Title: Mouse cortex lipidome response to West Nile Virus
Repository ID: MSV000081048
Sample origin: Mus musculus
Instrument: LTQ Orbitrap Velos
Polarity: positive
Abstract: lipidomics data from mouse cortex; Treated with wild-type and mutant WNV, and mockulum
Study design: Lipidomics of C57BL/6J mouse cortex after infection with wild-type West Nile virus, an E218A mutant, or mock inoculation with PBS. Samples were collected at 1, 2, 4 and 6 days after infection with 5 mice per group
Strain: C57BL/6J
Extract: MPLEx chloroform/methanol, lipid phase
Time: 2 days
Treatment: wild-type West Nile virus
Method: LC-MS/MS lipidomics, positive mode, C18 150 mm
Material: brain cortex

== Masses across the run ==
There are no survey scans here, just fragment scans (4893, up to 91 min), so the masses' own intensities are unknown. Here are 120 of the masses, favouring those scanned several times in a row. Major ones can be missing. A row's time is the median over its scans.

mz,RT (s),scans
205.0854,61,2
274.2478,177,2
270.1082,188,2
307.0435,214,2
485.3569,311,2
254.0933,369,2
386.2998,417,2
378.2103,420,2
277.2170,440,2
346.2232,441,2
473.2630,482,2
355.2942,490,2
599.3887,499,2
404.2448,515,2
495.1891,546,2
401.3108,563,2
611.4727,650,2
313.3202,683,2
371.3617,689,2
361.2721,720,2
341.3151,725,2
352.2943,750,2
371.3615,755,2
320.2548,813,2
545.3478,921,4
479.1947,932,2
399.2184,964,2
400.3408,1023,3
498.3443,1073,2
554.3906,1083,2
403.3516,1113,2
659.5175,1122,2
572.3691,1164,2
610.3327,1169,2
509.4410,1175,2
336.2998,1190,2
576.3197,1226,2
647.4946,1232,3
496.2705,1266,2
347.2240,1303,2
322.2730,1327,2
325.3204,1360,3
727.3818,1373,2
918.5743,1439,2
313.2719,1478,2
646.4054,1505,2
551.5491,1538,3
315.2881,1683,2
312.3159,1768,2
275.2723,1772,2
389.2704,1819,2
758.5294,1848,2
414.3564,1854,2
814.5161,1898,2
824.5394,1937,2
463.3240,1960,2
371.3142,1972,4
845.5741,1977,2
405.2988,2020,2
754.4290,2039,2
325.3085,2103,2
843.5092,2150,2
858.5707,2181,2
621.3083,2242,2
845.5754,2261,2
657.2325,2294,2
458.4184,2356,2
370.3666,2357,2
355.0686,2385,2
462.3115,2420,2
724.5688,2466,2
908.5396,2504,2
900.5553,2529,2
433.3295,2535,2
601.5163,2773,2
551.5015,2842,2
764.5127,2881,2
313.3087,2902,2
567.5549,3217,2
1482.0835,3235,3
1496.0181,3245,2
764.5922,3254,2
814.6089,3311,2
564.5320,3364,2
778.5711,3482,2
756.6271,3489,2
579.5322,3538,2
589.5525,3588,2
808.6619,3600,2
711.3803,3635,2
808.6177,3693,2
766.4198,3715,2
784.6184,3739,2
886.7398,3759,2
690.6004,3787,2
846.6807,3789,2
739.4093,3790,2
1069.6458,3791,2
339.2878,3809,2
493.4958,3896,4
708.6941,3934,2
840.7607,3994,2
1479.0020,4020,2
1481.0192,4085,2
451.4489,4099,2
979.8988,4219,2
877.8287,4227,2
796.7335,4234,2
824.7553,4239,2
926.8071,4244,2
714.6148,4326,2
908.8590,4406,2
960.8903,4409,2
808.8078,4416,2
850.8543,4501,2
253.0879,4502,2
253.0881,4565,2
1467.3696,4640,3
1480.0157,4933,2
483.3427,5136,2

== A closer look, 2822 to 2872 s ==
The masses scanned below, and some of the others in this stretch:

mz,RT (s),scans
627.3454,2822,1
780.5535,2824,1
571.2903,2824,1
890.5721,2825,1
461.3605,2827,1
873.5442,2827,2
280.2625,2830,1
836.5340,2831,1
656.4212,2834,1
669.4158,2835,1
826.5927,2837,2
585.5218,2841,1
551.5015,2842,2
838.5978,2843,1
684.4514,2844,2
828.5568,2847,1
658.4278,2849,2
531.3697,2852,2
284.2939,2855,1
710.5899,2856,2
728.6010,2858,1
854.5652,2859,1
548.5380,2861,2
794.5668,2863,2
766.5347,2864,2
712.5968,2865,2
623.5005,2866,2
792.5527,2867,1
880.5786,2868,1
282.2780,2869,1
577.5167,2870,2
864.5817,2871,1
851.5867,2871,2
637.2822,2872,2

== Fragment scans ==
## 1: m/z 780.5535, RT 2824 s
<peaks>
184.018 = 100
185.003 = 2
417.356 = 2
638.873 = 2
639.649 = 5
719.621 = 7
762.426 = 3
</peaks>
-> Best ion formula, uncertain: C44H79NO8P+. This scan alone may not settle the call. Much of the strong signal is not assigned to this ion.

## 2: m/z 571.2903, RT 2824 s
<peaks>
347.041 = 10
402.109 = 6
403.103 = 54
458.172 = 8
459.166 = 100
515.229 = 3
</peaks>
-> Tentatively Belfosdil, CCCCOP(=O)(CC(CCOc1ccccc1)CP(=O)(OCCCC)OCCCC)OCCCC (C27H50O7P2, [M+Na]+).
Peaks: 459.166: C19H34NaO7P2+; 403.103: C15H26NaO7P2+; 347.041: C11H18NaO7P2+
Possible structures for C27H50O7P2 [M+Na]+ (probability): Belfosdil, CCCCOP(=O)(CC(CCOc1ccccc1)CP(=O)(OCCCC)OCCCC)OCCCC: 57%; not listed: 43%

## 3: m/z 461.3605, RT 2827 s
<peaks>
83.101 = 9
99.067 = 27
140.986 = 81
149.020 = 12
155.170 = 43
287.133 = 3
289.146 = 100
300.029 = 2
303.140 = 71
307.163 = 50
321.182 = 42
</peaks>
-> Best ion formula, uncertain: C29H49O4+. Another ion of the same compound would help confirm this. Much of the strong signal is not assigned to this ion.

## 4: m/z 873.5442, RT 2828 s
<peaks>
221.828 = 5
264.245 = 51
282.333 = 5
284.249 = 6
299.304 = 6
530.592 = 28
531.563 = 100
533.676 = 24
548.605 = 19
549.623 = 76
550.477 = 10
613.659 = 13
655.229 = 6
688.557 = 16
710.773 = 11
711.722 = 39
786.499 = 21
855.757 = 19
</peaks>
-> Best ion formula, uncertain: C46H82O13P+. This scan alone may not settle the call.

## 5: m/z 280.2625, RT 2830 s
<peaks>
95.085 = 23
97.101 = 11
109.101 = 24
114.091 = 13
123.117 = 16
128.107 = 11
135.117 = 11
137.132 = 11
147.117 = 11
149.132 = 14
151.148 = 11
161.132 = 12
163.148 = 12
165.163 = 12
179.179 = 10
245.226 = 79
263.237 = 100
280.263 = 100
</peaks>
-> Probably FA 18:2 amide, C18H33NO, as [M+H]+.
Peaks: 280.263: precursor; 263.237: C18H31O+; 245.226: C18H29+; 179.179: C13H23+; 165.163: C12H21+; 163.148: C12H19+; 151.148: C11H19+; 149.132: C11H17+; 147.117: C11H15+; 137.132: C10H17+; 135.117: C10H15+; 128.107: C7H14NO+; 123.117: C9H15+; 114.091: C6H12NO+; 109.101: C8H13+; 97.101: C7H13+; 95.085: C7H11+

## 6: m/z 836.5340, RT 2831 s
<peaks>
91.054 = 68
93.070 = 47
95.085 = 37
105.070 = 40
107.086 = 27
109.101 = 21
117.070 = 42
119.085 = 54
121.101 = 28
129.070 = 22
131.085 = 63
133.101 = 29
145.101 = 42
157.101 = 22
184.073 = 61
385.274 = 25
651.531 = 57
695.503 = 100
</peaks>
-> By mass alone: 157.101 C12H13+, 145.101 C11H13+, 133.101 C10H13+, 131.085 C10H11+, 129.070 C10H9+, 121.101 C9H13+, 119.085 C9H11+, 117.070 C9H9+, 109.101 C8H13+, 107.086 C8H11+, 105.070 C8H9+, 95.085 C7H11+, 93.070 C7H9+, 91.054 C7H7+. Commonly read as 91.054 (benzyl or tropylium), though other structures fit.

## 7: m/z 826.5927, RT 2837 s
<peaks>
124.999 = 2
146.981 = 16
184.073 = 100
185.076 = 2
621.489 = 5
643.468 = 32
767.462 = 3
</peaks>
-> Probably PC 38:4;O, C46H84NO9P, as [M+H]+.
Peaks: 643.468: C36H68O7P+; 184.073: C5H15NO4P+

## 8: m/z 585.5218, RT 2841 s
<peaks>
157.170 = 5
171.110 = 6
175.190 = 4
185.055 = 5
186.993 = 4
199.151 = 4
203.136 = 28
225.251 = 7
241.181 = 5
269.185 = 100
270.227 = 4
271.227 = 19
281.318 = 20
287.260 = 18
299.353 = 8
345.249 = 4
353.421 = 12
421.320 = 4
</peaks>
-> Best ion formula, uncertain: C39H69O3+. This scan alone may not settle the call. Much of the strong signal is not assigned to this ion.

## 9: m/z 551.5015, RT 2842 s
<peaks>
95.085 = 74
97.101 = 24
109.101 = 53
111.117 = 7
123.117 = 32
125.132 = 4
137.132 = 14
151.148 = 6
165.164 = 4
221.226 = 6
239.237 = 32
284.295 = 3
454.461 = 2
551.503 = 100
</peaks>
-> Ion formula C35H67O4+; adduct and structure open.
Peaks: 551.503: precursor; 239.237: C16H31O+; 221.226: C16H29+; 165.164: C12H21+; 151.148: C11H19+; 137.132: C10H17+; 125.132: C9H17+; 123.117: C9H15+; 111.117: C8H15+; 109.101: C8H13+; 97.101: C7H13+; 95.085: C7H11+

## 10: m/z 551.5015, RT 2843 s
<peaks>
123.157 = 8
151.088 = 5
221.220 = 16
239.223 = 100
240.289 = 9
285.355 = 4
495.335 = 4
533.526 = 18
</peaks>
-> Ion formula C35H67O4+; adduct and structure open. This scan alone may not settle the call.

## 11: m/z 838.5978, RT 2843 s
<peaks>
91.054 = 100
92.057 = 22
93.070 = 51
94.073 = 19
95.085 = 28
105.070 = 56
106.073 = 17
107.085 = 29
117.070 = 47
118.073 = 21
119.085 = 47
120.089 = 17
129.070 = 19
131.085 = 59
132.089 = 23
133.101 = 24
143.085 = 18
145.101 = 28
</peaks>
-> By mass alone: 145.101 C11H13+, 143.085 C11H11+, 133.101 C10H13+, 131.085 C10H11+, 129.070 C10H9+, 119.085 C9H11+, 117.070 C9H9+, 107.085 C8H11+, 105.070 C8H9+, 95.085 C7H11+, 93.070 C7H9+, 91.054 C7H7+. Commonly read as 91.054 (benzyl or tropylium), though other structures fit.

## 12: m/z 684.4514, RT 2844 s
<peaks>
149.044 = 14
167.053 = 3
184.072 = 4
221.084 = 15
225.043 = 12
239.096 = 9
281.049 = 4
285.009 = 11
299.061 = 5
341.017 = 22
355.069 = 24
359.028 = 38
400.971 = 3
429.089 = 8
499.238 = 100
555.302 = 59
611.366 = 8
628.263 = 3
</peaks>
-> Reads as siloxane background ion.

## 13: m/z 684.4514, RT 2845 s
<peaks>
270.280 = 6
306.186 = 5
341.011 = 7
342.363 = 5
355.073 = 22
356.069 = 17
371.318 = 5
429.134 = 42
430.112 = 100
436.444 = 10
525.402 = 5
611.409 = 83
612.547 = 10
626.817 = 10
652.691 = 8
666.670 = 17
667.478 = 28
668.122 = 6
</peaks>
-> Reads as siloxane background ion. This scan alone may not settle the call.

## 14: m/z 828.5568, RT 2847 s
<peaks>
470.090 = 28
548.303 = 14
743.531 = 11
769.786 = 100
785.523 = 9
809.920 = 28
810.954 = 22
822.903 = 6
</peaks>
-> Best ion formula, uncertain: C41H83NO13P+. Much of the strong signal is not assigned to this ion.

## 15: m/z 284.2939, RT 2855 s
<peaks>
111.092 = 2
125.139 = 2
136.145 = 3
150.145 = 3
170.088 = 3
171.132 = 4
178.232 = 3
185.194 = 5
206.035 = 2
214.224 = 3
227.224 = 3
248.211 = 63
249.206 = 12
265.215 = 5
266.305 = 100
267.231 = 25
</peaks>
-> Best ion formula, uncertain: C18H38NO+.

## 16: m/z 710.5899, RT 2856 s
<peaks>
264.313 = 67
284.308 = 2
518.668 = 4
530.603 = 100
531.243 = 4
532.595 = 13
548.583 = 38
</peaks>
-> Ion formula C42H80NO7+; adduct and structure open. This scan alone may not settle the call.

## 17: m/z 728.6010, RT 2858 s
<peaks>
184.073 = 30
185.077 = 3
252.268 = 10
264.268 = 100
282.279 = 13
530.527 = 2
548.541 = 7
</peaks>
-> The fragments point to hexosylceramide: HexCer 18:1;O2/18:0, C42H81NO8, [M+H]+. Double-bond positions are not determined.
Peaks: 548.541: C36H70NO2+; 282.279: C18H36NO+; 264.268: C18H34N+; 252.268: C17H34N+

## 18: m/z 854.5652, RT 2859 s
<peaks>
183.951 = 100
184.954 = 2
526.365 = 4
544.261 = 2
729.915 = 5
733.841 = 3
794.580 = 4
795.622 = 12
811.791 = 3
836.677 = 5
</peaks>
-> Best ion formula, uncertain: C50H81NO8P+. This scan alone may not settle the call.

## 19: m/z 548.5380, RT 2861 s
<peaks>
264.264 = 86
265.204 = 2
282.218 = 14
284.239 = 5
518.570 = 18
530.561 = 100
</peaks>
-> Ion formula C36H70NO2+; adduct and structure open. This scan alone may not settle the call. Much of the strong signal is not assigned to this ion.

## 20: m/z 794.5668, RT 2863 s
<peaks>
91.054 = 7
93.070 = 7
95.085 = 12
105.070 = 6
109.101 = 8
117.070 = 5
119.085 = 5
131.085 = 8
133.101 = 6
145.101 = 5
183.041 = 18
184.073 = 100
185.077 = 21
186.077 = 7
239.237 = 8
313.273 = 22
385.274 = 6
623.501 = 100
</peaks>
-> Best ion formula, uncertain: C45H81NO8P+.
Peaks: 385.274: C25H37O3+; 313.273: C19H37O3+; 239.237: C16H31O+; 184.073: C5H15NO4P+; 183.041: C5H12O5P+; 145.101: C11H13+; 133.101: C10H13+; 131.085: C10H11+; 119.085: C9H11+; 117.070: C9H9+; 109.101: C8H13+; 105.070: C8H9+; 95.085: C7H11+; 93.070: C7H9+; 91.054: C7H7+

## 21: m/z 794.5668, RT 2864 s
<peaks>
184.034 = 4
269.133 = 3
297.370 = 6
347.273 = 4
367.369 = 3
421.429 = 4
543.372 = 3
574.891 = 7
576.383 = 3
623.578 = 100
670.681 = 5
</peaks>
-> Best ion formula, uncertain: C45H81NO8P+. This scan alone may not settle the call.
Peaks: 347.273: C26H35+
Possible structures for C45H77O8P [M+NH4]+ (probability): CCC=CCC=CCC=CCC=CCC=CCC=CCCC(=O)OC(COC(=O)CCCCCCCCCCCCCCC)COP(=O)(O)OCCCC (in silico): 14%; not listed: 86%

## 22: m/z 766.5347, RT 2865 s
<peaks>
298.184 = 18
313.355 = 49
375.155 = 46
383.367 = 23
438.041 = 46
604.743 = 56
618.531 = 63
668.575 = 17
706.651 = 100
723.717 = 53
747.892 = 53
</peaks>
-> Best ion formula, uncertain: C43H77NO8P+.

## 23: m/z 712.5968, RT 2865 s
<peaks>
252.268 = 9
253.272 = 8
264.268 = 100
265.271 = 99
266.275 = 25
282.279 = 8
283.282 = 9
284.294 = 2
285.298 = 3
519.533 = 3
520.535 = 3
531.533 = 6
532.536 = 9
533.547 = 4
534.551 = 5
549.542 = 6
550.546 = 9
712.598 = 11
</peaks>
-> Best ion formula, uncertain: C42H80NO7+. The selected precursor is its M+2 isotope peak.

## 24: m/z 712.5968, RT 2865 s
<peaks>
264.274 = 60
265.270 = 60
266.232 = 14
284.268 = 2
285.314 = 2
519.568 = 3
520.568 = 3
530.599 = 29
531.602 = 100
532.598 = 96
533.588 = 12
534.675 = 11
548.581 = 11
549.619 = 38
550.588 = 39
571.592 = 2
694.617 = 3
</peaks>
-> Best ion formula, uncertain: C42H80NO7+. The selected precursor is its M+2 isotope peak.

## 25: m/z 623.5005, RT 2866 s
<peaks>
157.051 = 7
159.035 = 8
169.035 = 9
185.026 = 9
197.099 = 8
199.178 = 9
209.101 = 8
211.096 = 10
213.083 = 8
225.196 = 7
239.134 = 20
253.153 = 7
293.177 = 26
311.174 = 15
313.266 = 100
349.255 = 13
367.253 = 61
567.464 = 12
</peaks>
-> Ion formula C41H67O4+; adduct and structure open. This scan alone may not settle the call. Much of the strong signal is not assigned to this ion.

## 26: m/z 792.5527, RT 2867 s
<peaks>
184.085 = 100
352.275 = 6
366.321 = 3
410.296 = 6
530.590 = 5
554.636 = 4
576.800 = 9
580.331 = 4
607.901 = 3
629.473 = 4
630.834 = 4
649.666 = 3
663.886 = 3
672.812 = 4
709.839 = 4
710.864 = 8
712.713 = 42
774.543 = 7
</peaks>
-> Best ion formula, uncertain: C45H79NO8P+. This scan alone may not settle the call.
Peaks: 774.543: C45H77NO7P+

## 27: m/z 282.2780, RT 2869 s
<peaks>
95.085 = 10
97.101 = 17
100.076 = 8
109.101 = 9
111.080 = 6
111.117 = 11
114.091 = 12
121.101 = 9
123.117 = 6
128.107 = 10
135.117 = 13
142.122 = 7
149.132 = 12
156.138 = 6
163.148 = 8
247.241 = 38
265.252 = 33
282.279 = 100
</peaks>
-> A weak lead: FA 18:1 amide, C18H35NO, [M+H]+.
Peaks: 282.279: precursor; 265.252: C18H33O+; 247.241: C18H31+; 156.138: C9H18NO+; 149.132: C11H17+; 142.122: C8H16NO+; 135.117: C10H15+; 128.107: C7H14NO+; 123.117: C9H15+; 121.101: C9H13+; 114.091: C6H12NO+; 111.117: C8H15+; 111.080: C7H11O+; 109.101: C8H13+; 100.076: C5H10NO+; 97.101: C7H13+; 95.085: C7H11+

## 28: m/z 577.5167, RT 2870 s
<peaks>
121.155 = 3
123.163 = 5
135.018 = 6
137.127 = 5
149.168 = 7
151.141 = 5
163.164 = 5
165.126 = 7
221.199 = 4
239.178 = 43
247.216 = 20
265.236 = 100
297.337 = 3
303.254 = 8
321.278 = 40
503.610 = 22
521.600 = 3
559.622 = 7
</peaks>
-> Best ion formula, uncertain: C37H69O4+.

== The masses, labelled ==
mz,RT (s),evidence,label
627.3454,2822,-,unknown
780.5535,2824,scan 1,tentatively C44H79NO8P+ (the spectrum may be mixed)
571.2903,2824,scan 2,"tentatively Belfosdil, C27H50O7P2 [M+Na]+"
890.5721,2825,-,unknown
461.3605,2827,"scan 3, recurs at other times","tentatively C29H49O4+ (the spectrum may be mixed) (perhaps background, or a peak's tail)"
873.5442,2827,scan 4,tentatively C46H82O13P+
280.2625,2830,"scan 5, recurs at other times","likely FA 18:2 amide, C18H33NO [M+H]+ (perhaps background, or a peak's tail)"
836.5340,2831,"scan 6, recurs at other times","unknown (perhaps background, or a peak's tail)"
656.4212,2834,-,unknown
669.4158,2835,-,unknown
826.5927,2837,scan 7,"likely PC 38:4;O, C46H84NO9P [M+H]+"
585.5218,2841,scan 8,tentatively C39H69O3+ (the spectrum may be mixed)
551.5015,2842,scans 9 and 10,C35H67O4+
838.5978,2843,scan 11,unknown
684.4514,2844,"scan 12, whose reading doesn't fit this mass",unknown
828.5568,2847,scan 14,tentatively C41H83NO13P+ (the spectrum may be mixed)
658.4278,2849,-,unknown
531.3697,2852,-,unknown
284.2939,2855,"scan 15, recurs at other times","tentatively C18H38NO+ (perhaps background, or a peak's tail)"
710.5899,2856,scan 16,probably C42H80NO7+
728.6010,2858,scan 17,"HexCer 18:1;O2/18:0, C42H81NO8 [M+H]+"
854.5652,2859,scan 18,tentatively C50H81NO8P+
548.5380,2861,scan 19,probably C36H70NO2+ (the spectrum may be mixed)
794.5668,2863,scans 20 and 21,tentatively C45H81NO8P+
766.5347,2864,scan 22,tentatively C43H77NO8P+
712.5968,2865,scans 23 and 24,perhaps an isotope peak of C42H80NO7+
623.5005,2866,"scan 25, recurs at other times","probably C41H67O4+ (the spectrum may be mixed) (perhaps background, or a peak's tail)"
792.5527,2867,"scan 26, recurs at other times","tentatively C45H79NO8P+ (perhaps background, or a peak's tail)"
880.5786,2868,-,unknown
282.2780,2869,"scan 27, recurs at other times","tentatively FA 18:1 amide, C18H35NO [M+H]+, usually a lab contaminant (perhaps background, or a peak's tail)"
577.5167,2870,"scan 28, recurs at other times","tentatively C37H69O4+ (perhaps background, or a peak's tail)"
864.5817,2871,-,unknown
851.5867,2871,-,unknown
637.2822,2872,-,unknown